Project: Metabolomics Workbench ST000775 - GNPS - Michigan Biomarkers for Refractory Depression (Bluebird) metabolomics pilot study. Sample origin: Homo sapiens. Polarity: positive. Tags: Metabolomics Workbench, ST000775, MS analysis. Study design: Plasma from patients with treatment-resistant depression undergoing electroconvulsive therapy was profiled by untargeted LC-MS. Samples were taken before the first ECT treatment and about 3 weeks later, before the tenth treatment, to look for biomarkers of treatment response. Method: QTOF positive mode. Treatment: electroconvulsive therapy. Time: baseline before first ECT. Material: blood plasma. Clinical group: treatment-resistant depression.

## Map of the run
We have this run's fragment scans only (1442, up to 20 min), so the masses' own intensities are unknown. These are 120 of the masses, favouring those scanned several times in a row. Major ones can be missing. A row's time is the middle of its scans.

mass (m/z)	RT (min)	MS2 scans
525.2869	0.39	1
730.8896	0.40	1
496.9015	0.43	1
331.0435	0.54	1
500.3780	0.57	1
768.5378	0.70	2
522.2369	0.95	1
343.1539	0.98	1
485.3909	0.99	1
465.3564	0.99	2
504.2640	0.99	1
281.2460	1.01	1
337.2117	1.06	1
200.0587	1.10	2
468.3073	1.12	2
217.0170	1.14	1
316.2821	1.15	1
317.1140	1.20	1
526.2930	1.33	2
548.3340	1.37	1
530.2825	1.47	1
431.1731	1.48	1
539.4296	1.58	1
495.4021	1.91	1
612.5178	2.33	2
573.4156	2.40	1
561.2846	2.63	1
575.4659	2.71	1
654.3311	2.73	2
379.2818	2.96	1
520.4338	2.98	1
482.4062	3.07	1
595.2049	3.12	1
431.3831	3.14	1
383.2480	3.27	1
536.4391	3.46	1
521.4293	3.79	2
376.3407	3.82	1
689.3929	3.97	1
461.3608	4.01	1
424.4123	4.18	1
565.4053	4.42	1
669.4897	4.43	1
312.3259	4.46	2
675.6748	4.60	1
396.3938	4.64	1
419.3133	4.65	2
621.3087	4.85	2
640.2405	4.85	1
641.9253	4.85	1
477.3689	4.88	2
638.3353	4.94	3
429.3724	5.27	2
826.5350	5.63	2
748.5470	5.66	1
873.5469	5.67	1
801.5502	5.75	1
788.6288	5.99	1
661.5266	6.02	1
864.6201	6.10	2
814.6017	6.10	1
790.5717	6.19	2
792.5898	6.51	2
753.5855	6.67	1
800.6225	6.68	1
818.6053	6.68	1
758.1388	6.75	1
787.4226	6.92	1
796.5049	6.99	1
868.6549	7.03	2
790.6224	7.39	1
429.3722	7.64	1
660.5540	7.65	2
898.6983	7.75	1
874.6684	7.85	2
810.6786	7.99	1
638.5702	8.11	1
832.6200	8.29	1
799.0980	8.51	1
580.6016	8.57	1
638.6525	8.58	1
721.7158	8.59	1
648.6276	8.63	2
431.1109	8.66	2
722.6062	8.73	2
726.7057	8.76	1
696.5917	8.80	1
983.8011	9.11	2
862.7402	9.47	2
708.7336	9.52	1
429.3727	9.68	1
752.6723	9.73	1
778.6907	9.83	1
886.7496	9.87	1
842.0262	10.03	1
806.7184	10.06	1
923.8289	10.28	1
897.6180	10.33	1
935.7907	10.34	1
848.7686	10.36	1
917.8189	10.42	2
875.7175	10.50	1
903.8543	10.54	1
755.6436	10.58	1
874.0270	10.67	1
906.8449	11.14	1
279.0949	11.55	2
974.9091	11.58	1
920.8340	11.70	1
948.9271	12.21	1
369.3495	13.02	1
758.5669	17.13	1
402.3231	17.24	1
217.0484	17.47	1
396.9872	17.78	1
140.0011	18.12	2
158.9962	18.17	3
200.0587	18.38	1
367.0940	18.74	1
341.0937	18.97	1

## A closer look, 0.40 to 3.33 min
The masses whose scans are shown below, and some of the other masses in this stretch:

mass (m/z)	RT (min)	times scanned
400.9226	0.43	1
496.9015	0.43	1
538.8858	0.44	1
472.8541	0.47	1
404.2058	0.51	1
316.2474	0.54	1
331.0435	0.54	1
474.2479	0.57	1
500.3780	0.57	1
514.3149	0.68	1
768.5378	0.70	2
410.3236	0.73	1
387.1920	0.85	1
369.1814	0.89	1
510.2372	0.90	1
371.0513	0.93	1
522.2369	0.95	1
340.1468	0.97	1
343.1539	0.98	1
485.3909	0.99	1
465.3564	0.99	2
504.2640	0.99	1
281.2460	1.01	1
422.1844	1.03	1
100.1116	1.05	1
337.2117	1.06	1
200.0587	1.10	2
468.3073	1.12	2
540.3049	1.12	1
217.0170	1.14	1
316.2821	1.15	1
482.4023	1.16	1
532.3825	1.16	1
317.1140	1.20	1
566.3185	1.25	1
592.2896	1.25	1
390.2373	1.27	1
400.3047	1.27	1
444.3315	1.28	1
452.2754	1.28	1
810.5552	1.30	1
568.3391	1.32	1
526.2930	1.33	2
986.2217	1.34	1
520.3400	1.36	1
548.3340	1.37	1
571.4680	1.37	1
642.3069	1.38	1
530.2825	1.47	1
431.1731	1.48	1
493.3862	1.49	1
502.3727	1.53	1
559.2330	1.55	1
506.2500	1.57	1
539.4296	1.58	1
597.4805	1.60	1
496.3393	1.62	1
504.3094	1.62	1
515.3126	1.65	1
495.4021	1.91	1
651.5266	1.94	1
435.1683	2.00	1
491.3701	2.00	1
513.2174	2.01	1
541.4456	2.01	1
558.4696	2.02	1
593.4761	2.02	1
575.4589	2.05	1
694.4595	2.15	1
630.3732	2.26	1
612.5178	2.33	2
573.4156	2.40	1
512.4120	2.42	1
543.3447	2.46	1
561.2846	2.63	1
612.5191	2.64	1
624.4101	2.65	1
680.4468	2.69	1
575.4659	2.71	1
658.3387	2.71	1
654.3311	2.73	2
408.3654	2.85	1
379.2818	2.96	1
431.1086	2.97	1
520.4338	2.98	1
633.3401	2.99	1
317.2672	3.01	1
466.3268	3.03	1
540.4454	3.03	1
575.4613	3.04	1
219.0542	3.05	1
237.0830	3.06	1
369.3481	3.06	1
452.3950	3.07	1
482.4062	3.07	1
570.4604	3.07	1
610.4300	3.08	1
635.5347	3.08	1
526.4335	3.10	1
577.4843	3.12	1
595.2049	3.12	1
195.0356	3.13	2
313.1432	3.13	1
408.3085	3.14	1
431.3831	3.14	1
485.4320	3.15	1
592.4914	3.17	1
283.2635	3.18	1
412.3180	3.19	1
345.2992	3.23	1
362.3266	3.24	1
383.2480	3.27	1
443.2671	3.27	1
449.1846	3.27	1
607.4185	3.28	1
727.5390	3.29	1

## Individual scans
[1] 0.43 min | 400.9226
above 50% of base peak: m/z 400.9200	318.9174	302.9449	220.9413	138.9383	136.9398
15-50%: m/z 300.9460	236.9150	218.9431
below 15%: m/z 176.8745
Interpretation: Reads as inorganic or metal-containing ion.

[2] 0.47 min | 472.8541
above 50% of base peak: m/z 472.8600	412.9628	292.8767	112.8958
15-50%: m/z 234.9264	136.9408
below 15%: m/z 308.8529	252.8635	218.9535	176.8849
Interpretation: Reads as inorganic or metal-containing ion.

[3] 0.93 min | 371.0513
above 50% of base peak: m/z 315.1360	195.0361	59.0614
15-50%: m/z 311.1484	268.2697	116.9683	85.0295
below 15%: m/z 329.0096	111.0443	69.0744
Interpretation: Fragments with one fitting formula: 85.0295 C4H5O2+, 59.0614 C2H7N2+. Formula: undetermined. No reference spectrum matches.

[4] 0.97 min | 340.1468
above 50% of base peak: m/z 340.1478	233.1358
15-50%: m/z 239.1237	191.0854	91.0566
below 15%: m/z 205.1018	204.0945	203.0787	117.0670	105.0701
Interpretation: Fragments with one fitting formula: 105.0701 C8H9+. Formula: undetermined. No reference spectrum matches.

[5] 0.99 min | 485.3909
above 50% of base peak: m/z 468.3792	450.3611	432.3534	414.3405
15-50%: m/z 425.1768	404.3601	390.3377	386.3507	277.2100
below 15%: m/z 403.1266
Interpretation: Formula: undetermined. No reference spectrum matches.

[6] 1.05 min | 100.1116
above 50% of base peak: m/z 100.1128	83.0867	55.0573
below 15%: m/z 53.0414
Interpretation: Best ion formula, uncertain: C6H14N+. This scan alone may not settle the call.

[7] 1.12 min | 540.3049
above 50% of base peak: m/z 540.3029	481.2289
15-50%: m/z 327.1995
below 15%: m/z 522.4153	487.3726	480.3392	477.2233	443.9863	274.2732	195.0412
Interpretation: Composition C26H48NNaO7P+; not identified further. This ion alone may not settle the call.

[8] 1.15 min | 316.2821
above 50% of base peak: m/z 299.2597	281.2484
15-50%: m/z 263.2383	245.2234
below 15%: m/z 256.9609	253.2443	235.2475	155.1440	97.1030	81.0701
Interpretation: Fragments with one fitting formula: 81.0701 C6H9+. Candidate ion formulas, none certain: C18H38NO3+ 0.36. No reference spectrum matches.

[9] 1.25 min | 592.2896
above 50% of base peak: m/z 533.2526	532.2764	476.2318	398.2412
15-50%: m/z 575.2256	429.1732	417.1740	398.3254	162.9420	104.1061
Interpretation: Fragments with one fitting formula: 104.1061 C5H14NO+. Formula: undetermined. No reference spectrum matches.

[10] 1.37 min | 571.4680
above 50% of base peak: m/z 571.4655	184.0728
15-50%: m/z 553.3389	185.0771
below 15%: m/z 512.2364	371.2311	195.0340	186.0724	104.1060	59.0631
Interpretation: Fragments with one fitting formula: 104.1060 C5H14NO+. Formula: undetermined. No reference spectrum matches.

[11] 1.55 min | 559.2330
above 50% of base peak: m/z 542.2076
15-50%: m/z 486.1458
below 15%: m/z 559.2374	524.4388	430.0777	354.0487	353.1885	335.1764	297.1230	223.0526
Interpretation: Neutral losses: NH3 to 542.2076. Candidate ion formulas, none certain: C25H39N2O10S+ 0.11. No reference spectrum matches.

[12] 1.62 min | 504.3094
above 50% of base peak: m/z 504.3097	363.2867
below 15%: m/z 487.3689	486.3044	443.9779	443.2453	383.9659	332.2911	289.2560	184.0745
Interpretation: Best ion formula, uncertain: C25H47NO7P+. This scan alone may not settle the call.

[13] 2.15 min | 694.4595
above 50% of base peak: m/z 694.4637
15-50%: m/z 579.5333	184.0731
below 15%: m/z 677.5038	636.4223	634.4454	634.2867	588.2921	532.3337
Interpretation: Best ion formula, uncertain: C35H69NO10P+.

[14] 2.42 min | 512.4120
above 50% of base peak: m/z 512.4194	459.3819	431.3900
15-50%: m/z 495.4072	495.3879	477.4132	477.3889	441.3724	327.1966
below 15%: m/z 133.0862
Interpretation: Neutral losses: NH3 to 495.3879. Candidate ion formulas, none certain: C33H54NO3+ 0.20. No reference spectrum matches.

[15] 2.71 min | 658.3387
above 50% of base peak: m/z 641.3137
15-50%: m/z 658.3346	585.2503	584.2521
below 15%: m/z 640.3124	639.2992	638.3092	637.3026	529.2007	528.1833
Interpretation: Neutral losses: NH3 to 641.3137. Formula: undetermined. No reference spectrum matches.

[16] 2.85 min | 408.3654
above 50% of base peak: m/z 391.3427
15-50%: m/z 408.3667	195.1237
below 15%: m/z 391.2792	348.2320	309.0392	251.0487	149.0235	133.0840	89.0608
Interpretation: Likely formula C22H46O5 ([M+NH4]+, ion C22H50NO5+). This scan alone may not settle the call.
Possible structures for C22H46O5 [M+NH4]+ (probability):
  2-[2-[2-(2-tetradecoxyethoxy)ethoxy]ethoxy]ethanol, CCCCCCCCCCCCCCOCCOCCOCCOCCO: 41%
  not listed: 59%
Peak formulas, by exact mass:
  195.1237: C8H19O5+
  391.3427: C22H47O5+ (loss of NH3)
  408.3667: C22H50NO5+ (precursor)

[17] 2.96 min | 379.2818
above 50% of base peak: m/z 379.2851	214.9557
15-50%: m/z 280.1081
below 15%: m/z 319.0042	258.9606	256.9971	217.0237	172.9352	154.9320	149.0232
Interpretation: Composition C21H40NaO4+; not identified further. This ion alone may not settle the call.

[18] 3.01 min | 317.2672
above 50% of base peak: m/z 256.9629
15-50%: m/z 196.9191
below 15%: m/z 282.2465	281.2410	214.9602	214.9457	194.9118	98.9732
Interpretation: Likely formula C18H36O4 ([M+H]+, ion C18H37O4+). Much of the strong signal is not assigned to this ion.

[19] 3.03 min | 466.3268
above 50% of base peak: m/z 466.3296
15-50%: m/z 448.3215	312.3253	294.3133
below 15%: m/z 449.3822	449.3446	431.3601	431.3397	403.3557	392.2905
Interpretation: Composition C23H49NO6P+; not identified further. This scan alone may not settle the call.

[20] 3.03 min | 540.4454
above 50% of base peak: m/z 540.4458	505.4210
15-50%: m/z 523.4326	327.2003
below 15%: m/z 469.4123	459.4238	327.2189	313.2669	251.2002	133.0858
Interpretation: Best ion formula, uncertain: C28H62NO8+.

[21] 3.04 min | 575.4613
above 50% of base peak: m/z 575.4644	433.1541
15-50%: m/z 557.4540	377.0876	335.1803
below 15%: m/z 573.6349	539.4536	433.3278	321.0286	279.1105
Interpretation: Best ion formula, uncertain: C36H63O5+. This scan alone may not settle the call.

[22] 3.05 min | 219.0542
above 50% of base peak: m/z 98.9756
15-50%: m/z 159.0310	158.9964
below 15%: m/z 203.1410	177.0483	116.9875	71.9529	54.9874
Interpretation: Reads as metal adduct ion.

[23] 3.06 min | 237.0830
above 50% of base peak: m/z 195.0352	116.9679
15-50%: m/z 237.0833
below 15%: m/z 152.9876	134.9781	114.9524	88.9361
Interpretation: Reads as inorganic or metal-containing ion.

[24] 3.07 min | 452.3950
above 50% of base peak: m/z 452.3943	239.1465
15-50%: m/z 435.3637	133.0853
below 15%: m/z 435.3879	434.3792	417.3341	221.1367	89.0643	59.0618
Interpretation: Composition C24H54NO6+; not identified further. This scan alone may not settle the call.

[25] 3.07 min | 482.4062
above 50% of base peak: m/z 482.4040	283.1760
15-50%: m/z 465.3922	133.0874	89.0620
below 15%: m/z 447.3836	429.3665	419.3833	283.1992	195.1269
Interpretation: Composition C25H56NO7+; not identified further. This scan alone may not settle the call.

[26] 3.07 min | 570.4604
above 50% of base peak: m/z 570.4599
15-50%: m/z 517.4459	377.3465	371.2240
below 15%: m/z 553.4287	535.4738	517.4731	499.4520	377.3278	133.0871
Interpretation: Fragments with one fitting formula: 133.0871 C6H13O3+. Formula: undetermined. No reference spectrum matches.

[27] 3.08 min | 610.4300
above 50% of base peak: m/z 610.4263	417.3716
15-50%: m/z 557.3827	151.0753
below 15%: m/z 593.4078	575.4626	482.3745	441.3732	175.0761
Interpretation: Candidate ion formulas, none certain: C34H60NO8+ 0.64. Assuming C34H60NO8+: peaks explained: 593.4078 C34H57O8+, 557.3827 C34H53O6+, 441.3732 C30H49O2+, 417.3716 C28H49O2+, 151.0753 C9H11O2+. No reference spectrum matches.

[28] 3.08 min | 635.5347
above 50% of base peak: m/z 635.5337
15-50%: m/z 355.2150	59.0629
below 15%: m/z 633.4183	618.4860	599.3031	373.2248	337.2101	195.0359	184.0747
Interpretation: Best ion formula, uncertain: C38H71N2O5+. This ion alone may not settle the call.

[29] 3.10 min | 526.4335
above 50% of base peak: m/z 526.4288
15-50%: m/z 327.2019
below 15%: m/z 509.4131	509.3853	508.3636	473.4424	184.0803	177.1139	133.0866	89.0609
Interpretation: Likely formula C27H56O8 ([M+NH4]+, ion C27H60NO8+). This scan alone may not settle the call.
Peak formulas, by exact mass:
  327.2019: C14H31O8+ (loss of C13H29N)
  526.4288: C27H60NO8+ (precursor)

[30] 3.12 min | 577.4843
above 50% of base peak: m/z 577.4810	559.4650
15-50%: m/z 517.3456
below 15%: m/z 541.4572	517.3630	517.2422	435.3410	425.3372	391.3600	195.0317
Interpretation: Best ion formula, uncertain: C36H65O5+. This scan alone may not settle the call.

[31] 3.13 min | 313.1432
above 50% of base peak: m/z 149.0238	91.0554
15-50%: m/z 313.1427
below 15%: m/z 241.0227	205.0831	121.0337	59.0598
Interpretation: [M+H]+ of C19H20O4; probably Benzyl butyl phthalate, CCCCOC(=O)c1ccccc1C(=O)OCc1ccccc1 or a near isomer.
Possible structures for C19H20O4 [M+H]+ (probability):
  Benzyl butyl phthalate, CCCCOC(=O)c1ccccc1C(=O)OCc1ccccc1: 45%
  not listed: 55%
Peak formulas, by exact mass:
  91.0554: C7H7+
  149.0238: C8H5O3+ (loss of C11H16O)
  313.1427: C19H21O4+ (precursor)

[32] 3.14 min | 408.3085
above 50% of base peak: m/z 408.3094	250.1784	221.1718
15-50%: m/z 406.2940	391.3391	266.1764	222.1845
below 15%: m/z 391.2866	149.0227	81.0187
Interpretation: Composition C24H42NO4+; not identified further. This scan alone may not settle the call.

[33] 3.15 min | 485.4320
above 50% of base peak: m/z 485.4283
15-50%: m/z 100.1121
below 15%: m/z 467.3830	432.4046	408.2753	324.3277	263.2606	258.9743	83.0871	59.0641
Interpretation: Fragments with one fitting formula: 100.1121 C6H14N+. Candidate ion formulas, none certain: C28H57N2O4+ 0.17. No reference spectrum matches.

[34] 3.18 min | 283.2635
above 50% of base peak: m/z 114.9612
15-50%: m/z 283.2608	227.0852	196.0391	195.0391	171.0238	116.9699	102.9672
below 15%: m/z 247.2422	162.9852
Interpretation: Composition C18H35O2+; not identified further. Much of the strong signal is not assigned to this ion.

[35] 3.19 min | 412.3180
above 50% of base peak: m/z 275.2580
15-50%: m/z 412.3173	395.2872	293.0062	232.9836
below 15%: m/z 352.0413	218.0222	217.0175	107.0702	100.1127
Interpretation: Fragments with one fitting formula: 107.0702 C4H11O3+, 100.1127 C6H14N+. Formula: undetermined. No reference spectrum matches.

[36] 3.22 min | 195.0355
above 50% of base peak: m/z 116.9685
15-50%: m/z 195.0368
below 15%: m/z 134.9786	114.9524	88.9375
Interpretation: Reads as inorganic or metal-containing ion.

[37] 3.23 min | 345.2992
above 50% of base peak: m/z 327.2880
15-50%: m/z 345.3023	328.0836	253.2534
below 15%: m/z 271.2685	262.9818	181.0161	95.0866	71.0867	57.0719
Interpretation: Tentatively the lipid MG 17:0 (C20H40O4, [M+H]+). This scan alone may not settle the call.
Peak formulas, by exact mass:
  95.0866: C7H11+
  253.2534: C17H33O+ (loss of C3H8O3)
  327.2880: C20H39O3+ (loss of H2O)
  345.3023: C20H41O4+ (precursor)

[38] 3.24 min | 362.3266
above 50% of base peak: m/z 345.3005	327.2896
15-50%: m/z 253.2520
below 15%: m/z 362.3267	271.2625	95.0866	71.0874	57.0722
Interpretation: Elutes with scan 37, and together they fit one molecule, C20H40O4, as [M+H]+ there and [M+NH4]+ here. Probably MG 17:0, C20H40O4, as [M+NH4]+.
Peak formulas, by exact mass:
  253.2520: C17H33O+
  271.2625: C17H35O2+ (loss of C3H9NO2)
  327.2896: C20H39O3+ (loss of H2O + NH3)
  345.3005: C20H41O4+ (loss of NH3)
  362.3267: C20H44NO4+ (precursor)

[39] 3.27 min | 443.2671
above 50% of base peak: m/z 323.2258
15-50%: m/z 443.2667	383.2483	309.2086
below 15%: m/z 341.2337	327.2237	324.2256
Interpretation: Neutral losses: C2H4O2 to 383.2483. Candidate ion formulas, none certain: C21H39N4O4S+ 0.08. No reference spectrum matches.

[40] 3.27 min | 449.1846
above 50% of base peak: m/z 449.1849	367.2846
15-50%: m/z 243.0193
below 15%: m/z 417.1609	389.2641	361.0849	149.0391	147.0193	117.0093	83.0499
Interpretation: Neutral losses: CH4O to 417.1609. Fragments with one fitting formula: 83.0499 C5H7O+. Formula: undetermined. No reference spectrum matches.

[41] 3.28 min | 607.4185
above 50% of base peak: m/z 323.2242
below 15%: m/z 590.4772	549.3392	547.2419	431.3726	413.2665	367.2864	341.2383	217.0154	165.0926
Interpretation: Best ion formula, uncertain: C35H59O8+. This ion alone may not settle the call.
Peak formulas, by exact mass:
  323.2242: C19H31O4+
  367.2864: C22H39O4+
  431.3726: C25H51O5+ (loss of C10H8O3)
  549.3392: C31H49O8+ (loss of C4H10)

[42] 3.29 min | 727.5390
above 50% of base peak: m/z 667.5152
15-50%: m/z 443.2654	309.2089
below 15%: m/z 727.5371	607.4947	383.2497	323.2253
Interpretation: Candidate ion formulas, none certain: C40H76N2O7P+ 0.09. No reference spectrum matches.

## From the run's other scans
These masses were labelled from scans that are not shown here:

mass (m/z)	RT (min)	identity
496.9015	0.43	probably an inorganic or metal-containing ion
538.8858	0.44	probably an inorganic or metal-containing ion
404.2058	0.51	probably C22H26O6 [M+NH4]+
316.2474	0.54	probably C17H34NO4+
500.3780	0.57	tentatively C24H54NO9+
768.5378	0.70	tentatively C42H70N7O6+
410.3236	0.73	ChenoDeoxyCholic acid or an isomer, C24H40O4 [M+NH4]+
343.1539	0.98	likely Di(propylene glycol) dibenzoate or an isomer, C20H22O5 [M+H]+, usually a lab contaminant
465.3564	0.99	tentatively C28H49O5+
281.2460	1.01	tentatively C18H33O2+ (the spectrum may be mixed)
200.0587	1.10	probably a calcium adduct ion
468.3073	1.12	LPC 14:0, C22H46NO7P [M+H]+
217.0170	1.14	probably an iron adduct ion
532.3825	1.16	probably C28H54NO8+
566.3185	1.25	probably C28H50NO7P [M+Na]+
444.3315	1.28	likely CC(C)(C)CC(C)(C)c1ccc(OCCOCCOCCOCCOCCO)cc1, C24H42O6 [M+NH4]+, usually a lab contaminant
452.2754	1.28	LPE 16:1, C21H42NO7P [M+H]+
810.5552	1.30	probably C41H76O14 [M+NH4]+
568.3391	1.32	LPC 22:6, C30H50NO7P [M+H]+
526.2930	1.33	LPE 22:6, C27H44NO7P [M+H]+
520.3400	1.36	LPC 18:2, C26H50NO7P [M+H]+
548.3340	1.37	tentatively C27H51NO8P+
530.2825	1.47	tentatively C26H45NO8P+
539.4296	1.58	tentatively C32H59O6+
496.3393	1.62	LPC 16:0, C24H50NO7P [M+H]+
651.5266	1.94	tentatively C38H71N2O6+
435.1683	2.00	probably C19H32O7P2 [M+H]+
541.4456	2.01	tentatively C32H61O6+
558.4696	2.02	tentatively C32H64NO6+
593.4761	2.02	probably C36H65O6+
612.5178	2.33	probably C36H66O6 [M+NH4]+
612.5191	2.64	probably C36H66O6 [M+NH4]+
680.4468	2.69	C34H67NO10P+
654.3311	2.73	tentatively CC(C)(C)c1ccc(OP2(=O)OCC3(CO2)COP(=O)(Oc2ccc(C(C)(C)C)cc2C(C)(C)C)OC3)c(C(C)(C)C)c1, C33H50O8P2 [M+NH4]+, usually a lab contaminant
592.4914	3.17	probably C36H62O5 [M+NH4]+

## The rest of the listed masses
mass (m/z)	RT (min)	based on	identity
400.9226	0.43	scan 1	probably an inorganic or metal-containing ion
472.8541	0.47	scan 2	probably an inorganic or metal-containing ion
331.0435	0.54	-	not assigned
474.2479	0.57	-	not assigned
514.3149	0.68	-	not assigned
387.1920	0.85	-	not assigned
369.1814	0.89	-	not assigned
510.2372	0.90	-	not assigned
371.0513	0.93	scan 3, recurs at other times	not assigned (perhaps background, or a peak's tail)
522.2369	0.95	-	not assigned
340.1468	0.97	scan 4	not assigned
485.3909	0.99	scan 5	not assigned
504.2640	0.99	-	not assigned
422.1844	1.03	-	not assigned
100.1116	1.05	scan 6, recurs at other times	tentatively C6H14N+ (perhaps background, or a peak's tail)
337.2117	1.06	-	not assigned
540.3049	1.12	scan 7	probably C26H48NNaO7P+
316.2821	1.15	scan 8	not assigned
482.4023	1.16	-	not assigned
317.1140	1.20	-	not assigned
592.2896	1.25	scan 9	not assigned
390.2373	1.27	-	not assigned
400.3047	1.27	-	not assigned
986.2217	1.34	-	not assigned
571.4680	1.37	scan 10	not assigned
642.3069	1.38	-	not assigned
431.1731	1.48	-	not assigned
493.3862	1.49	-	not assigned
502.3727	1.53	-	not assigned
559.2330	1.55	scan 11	not assigned
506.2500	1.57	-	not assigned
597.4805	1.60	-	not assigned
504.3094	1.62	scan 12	tentatively C25H47NO7P+
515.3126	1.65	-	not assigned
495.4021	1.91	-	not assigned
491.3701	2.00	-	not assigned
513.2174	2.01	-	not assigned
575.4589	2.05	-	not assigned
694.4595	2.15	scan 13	tentatively C35H69NO10P+
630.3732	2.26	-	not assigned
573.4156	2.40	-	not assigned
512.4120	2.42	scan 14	not assigned
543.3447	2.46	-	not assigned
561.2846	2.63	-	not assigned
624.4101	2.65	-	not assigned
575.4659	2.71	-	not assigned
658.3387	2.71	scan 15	not assigned
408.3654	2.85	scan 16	probably C22H46O5 [M+NH4]+
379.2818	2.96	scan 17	probably C21H40NaO4+
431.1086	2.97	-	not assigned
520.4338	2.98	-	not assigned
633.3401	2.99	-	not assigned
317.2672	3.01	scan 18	probably C18H36O4 [M+H]+ (the spectrum may be mixed)
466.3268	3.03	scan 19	probably C23H49NO6P+
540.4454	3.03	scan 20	tentatively C28H62NO8+
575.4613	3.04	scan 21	tentatively C36H63O5+
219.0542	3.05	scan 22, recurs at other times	probably a metal adduct ion (perhaps background, or a peak's tail)
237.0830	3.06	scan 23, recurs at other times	probably an inorganic or metal-containing ion (perhaps background, or a peak's tail)
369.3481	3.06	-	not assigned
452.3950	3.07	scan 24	probably C24H54NO6+
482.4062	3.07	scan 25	probably C25H56NO7+
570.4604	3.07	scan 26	not assigned
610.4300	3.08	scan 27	not assigned
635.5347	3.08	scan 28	tentatively C38H71N2O5+
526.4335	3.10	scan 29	probably C27H56O8 [M+NH4]+
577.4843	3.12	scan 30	tentatively C36H65O5+
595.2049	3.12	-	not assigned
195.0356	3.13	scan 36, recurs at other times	probably an inorganic or metal-containing ion (perhaps background, or a peak's tail)
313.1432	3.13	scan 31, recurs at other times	likely Benzyl butyl phthalate or an isomer, C19H20O4 [M+H]+, usually a lab contaminant (perhaps background, or a peak's tail)
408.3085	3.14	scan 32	probably C24H42NO4+
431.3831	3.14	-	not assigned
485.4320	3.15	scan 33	not assigned
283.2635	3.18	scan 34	probably C18H35O2+ (the spectrum may be mixed)
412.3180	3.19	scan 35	not assigned
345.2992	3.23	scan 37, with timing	probably [M+H]+ of the molecule that gives 362.3266 (likely MG 17:0)
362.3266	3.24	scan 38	likely MG 17:0, C20H40O4 [M+NH4]+
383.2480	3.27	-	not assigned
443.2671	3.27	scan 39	not assigned
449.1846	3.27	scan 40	not assigned
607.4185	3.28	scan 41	tentatively C35H59O8+
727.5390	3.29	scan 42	not assigned

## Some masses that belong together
- At 3.24 min, 2 masses probably come from one molecule, likely MG 17:0 (C20H40O4): 362.3266 [M+NH4]+ and 345.2992 [M+H]+.